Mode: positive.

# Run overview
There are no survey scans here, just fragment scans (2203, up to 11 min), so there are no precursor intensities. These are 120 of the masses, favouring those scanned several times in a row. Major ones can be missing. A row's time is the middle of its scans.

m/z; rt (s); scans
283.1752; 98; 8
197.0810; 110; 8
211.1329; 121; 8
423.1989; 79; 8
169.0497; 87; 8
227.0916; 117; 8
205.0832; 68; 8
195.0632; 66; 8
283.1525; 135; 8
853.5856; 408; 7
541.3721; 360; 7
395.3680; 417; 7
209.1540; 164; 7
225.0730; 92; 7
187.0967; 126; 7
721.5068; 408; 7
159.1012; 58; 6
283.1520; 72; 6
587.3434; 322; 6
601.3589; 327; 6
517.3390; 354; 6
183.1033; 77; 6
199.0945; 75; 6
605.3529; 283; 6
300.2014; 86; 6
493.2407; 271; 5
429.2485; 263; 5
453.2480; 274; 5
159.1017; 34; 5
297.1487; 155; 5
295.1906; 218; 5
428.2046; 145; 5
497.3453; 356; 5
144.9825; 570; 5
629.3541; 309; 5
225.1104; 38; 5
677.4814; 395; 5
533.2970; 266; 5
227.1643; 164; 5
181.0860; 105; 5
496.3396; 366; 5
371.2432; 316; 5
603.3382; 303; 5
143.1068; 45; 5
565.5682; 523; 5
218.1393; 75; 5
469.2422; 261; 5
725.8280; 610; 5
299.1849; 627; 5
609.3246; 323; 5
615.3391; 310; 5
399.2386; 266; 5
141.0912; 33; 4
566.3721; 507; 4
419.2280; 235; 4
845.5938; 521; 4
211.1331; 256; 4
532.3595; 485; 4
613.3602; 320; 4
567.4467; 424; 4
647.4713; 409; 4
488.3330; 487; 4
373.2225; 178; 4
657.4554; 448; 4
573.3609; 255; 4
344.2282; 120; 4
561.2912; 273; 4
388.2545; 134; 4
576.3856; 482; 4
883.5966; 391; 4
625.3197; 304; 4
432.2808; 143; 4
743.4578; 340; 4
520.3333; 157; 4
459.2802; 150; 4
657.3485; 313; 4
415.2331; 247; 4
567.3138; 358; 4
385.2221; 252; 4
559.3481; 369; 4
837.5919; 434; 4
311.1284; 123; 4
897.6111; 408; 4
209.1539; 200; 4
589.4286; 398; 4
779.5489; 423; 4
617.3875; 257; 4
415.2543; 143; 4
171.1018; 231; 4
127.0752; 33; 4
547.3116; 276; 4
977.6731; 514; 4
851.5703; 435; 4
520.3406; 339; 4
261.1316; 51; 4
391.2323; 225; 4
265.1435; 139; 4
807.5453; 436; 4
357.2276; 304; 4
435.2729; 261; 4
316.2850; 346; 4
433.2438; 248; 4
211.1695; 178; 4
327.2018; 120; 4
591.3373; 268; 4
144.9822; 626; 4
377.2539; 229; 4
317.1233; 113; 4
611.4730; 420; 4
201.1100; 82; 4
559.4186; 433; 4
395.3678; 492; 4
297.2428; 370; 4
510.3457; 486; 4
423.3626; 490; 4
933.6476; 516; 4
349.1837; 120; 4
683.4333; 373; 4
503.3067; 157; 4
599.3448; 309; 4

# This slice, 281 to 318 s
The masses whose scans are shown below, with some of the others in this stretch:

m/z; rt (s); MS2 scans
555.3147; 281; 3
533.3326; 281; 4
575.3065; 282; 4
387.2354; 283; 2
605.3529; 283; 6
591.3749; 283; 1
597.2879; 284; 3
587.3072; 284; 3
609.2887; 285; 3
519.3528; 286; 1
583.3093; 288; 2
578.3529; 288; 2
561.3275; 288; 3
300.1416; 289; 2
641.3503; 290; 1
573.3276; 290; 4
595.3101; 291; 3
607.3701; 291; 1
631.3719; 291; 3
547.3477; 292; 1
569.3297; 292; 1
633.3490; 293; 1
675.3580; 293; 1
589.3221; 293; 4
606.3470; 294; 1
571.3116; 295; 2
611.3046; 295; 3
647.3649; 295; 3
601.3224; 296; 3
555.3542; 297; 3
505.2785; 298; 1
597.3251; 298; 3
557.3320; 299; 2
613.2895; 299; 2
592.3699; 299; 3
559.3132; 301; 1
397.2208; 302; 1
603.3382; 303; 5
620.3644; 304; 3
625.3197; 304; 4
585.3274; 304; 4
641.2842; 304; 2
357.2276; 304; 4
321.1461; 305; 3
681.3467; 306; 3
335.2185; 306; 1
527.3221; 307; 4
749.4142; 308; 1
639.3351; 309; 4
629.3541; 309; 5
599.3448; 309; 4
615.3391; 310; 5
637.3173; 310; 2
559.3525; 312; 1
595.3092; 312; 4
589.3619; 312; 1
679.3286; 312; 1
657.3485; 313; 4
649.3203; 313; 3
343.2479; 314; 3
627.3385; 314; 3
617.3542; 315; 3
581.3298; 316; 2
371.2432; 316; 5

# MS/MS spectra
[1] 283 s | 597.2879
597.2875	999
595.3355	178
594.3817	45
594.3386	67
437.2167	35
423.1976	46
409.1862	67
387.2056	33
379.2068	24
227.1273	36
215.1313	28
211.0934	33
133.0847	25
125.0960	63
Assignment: Tentative composition C28H46NaO12+.

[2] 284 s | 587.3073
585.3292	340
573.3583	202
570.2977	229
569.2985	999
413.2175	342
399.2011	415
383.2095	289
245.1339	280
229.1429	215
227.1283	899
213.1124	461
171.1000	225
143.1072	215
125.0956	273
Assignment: Candidate ion formulas, none certain: C30H43N4O8+ 0.13.

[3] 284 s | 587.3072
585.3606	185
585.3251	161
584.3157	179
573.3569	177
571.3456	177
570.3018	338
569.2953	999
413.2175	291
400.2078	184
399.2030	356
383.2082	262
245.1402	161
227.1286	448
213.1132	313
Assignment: Tentative composition C30H43N4O8+. Confidence 0.51.
Peak assignments:
  570.3018 C30H42N4O7+•
  569.2953 C30H41N4O7+
  400.2078 C18H30N3O7+
  399.2030 C21H27N4O4+
  383.2082 C21H27N4O3+
  227.1286 C13H15N4+
  213.1132 C12H13N4+

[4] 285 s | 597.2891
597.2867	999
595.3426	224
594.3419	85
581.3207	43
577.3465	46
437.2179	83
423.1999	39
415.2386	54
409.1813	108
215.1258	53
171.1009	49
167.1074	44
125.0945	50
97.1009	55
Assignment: Tentative composition C28H46NaO12+. A better scan would help confirm this.

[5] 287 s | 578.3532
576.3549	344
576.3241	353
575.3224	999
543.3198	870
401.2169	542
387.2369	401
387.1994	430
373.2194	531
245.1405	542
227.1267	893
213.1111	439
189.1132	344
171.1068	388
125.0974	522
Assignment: Composition C28H52NO11+; not identified further. A better scan would help confirm this.

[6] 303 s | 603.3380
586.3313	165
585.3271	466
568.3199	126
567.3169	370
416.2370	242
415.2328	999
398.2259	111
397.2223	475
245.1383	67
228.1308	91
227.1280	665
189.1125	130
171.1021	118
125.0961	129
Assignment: Tentative composition C30H51O12+.
Peak assignments:
  585.3271 C30H49O11+
  567.3169 C30H47O10+
  415.2328 C21H35O8+
  397.2223 C21H33O7+
  245.1383 C12H21O5+
  227.1280 C12H19O4+
  189.1125 C9H17O4+
  171.1021 C9H15O3+
  125.0961 C8H13O+

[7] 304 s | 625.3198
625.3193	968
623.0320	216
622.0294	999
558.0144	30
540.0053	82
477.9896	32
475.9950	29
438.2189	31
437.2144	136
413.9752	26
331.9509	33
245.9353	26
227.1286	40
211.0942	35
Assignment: Tentative composition C30H50NaO12+. Another ion of the same compound would help confirm this. Some main peaks are unassigned, so the spectrum may be mixed.

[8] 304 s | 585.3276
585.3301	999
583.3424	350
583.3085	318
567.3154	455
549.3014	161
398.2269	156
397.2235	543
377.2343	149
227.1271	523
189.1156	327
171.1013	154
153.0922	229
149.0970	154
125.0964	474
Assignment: Losses from the precursor: H2O to 567.3154. Low-mass fragments fit 171.1013 C9H15O3+, 125.0964 C8H13O+.

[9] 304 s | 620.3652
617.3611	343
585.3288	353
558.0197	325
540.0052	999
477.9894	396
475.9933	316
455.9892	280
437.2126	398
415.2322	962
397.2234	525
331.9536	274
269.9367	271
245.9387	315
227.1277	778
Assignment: Composition C30H54NO12+; not identified further. A better scan would help confirm this. Some main peaks are unassigned, so the spectrum may be mixed.

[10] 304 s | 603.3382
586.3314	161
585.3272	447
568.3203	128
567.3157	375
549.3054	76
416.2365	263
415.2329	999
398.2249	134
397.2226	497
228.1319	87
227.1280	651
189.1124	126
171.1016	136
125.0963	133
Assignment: Tentative composition C30H51O12+.
Peak assignments:
  585.3272 C30H49O11+
  567.3157 C30H47O10+
  549.3054 C30H45O9+
  415.2329 C21H35O8+
  397.2226 C21H33O7+
  227.1280 C12H19O4+
  189.1124 C9H17O4+
  171.1016 C9H15O3+
  125.0963 C8H13O+

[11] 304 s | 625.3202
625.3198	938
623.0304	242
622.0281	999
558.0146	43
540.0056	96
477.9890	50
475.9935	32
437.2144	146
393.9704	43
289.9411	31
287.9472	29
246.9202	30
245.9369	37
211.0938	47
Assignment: Tentative composition C30H50NaO12+. Another ion of the same compound would help confirm this. Some main peaks are unassigned, so the spectrum may be mixed.

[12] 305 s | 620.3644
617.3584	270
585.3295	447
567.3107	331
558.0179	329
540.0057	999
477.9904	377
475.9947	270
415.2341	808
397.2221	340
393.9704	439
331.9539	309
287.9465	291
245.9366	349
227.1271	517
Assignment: Composition C30H54NO12+; not identified further. A better scan would help confirm this. Some main peaks are unassigned, so the spectrum may be mixed.

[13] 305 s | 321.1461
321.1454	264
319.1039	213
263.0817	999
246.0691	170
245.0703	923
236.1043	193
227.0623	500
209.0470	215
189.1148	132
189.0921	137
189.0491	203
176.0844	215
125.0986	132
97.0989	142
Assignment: Unassigned.

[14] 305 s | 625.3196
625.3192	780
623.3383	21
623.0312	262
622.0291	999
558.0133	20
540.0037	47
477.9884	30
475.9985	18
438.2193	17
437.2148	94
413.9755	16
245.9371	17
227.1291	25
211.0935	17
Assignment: Tentative composition C30H50NaO12+. Another ion of the same compound would help confirm this. Some main peaks are unassigned, so the spectrum may be mixed.

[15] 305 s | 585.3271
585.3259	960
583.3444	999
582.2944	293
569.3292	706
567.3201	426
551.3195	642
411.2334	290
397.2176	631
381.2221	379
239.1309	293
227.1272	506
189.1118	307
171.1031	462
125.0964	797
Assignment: Composition C30H49O11+; not identified further. Another ion of the same compound would help confirm this.

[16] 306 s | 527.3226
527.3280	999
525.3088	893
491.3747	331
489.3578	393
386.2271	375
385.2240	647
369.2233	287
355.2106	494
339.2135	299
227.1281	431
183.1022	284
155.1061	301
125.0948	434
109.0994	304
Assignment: Unassigned.

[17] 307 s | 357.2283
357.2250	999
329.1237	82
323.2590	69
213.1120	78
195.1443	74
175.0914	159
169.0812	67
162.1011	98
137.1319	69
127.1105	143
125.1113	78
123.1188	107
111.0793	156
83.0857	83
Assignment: Tentative composition C19H33O6+. A better scan would help confirm this.

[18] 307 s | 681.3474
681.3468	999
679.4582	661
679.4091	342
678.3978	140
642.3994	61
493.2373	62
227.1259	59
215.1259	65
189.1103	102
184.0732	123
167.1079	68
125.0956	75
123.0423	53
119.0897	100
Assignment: Not annotated.

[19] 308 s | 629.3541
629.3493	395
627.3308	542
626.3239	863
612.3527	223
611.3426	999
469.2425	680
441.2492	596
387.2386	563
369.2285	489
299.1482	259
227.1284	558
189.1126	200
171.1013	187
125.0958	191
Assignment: Losses from the precursor: H2O to 611.3426. Low-mass fragments fit 171.1013 C9H15O3+, 125.0958 C8H13O+.

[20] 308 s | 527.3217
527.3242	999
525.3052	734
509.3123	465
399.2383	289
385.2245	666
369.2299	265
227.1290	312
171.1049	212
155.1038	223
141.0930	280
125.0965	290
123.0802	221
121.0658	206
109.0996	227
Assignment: Low-mass fragments fit 125.0965 C8H13O+, 123.0802 C8H11O+.

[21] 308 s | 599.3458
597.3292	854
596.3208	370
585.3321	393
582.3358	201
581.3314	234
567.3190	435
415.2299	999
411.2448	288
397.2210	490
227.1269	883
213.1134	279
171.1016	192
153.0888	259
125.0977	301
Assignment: Losses from the precursor: CH4O to 567.3190. Low-mass fragments fit 171.1016 C9H15O3+.

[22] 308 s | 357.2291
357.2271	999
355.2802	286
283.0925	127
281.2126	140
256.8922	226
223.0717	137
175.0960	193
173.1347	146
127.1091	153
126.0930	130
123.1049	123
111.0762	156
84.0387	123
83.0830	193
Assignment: Tentative composition C19H33O6+. A better scan would help confirm this. Some main peaks are unassigned, so the spectrum may be mixed.

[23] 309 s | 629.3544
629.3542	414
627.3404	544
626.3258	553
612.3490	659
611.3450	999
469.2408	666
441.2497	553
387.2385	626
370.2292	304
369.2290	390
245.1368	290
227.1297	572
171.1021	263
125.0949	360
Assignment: Losses from the precursor: H2O to 611.3450. Candidate ion formulas, none certain: C33H49N4O8+ 0.20.

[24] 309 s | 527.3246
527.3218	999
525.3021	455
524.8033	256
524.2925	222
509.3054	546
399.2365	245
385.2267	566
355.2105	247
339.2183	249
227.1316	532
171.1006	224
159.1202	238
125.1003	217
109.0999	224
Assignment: No annotation.

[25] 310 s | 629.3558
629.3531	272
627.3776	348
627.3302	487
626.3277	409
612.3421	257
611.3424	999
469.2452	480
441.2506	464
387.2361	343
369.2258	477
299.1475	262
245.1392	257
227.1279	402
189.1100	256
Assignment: Losses from the precursor: H2O to 611.3424.

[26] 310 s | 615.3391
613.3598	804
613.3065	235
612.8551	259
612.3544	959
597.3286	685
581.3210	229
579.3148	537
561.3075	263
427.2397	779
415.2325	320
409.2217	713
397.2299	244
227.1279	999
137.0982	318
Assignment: Losses from the precursor: H2O to 597.3286, 3 H2O to 561.3075.

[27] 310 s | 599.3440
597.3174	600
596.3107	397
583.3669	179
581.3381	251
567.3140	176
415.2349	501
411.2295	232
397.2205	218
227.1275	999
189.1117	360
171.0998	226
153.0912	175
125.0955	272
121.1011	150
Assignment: Tentative composition C31H51O11+. Another ion of the same compound would help confirm this.

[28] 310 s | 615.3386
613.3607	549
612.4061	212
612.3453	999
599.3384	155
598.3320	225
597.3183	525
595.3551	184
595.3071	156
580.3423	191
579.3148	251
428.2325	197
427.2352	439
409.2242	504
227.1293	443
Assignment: Losses from the precursor: 2 H2O to 579.3148.

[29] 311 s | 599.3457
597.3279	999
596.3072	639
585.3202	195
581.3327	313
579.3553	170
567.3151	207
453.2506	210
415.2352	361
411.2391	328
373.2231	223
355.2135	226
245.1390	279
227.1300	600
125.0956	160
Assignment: Losses from the precursor: H2O to 581.3327.

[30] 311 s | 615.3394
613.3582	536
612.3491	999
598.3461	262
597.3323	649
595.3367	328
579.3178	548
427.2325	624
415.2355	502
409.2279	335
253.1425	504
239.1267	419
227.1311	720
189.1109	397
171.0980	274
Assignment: Losses from the precursor: 2 H2O to 579.3178.

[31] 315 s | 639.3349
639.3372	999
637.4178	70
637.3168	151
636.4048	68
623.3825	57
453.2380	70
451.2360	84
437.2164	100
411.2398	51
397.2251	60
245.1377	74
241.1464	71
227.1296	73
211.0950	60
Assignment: Tentative composition C31H52NaO12+. A better scan would help confirm this.

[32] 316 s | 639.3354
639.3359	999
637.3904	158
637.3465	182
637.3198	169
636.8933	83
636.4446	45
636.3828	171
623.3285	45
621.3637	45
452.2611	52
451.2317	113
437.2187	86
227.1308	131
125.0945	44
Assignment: Tentative composition C31H52NaO12+. A better scan would help confirm this.

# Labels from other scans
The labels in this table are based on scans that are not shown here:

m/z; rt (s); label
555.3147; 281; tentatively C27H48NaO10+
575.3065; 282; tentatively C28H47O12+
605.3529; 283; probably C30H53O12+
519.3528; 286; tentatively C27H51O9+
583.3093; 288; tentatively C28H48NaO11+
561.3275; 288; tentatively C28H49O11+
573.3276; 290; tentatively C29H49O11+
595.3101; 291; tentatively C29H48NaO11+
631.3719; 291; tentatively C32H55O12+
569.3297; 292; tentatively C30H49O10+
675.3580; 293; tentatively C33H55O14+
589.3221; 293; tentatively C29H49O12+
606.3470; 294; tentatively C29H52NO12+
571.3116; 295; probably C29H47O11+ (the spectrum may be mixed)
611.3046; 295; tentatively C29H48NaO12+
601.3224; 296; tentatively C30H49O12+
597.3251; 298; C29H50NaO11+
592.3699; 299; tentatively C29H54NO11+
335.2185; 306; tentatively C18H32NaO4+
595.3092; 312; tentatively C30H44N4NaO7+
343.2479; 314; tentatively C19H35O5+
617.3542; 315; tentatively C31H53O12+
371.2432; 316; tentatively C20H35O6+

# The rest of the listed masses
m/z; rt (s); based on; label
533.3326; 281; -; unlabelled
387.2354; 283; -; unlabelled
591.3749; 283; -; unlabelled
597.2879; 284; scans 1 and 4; tentatively C28H46NaO12+
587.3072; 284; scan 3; tentatively C30H43N4O8+
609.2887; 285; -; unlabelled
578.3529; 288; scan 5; probably C28H52NO11+
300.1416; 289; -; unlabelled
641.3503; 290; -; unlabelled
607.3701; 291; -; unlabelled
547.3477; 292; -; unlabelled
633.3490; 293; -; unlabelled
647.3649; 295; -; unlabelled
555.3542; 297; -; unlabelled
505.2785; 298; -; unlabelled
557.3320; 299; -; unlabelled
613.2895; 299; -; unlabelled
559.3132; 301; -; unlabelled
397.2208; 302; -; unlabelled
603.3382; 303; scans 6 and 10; tentatively C30H51O12+
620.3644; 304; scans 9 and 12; probably C30H54NO12+ (the spectrum may be mixed)
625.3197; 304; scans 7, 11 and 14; tentatively C30H50NaO12+ (the spectrum may be mixed)
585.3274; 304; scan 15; probably C30H49O11+
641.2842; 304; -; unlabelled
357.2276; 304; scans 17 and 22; tentatively C19H33O6+
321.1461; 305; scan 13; unlabelled
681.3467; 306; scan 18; unlabelled
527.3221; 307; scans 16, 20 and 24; unlabelled
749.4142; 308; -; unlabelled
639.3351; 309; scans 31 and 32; tentatively C31H52NaO12+
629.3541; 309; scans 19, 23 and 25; unlabelled
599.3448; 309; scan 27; tentatively C31H51O11+
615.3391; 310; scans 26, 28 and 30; unlabelled
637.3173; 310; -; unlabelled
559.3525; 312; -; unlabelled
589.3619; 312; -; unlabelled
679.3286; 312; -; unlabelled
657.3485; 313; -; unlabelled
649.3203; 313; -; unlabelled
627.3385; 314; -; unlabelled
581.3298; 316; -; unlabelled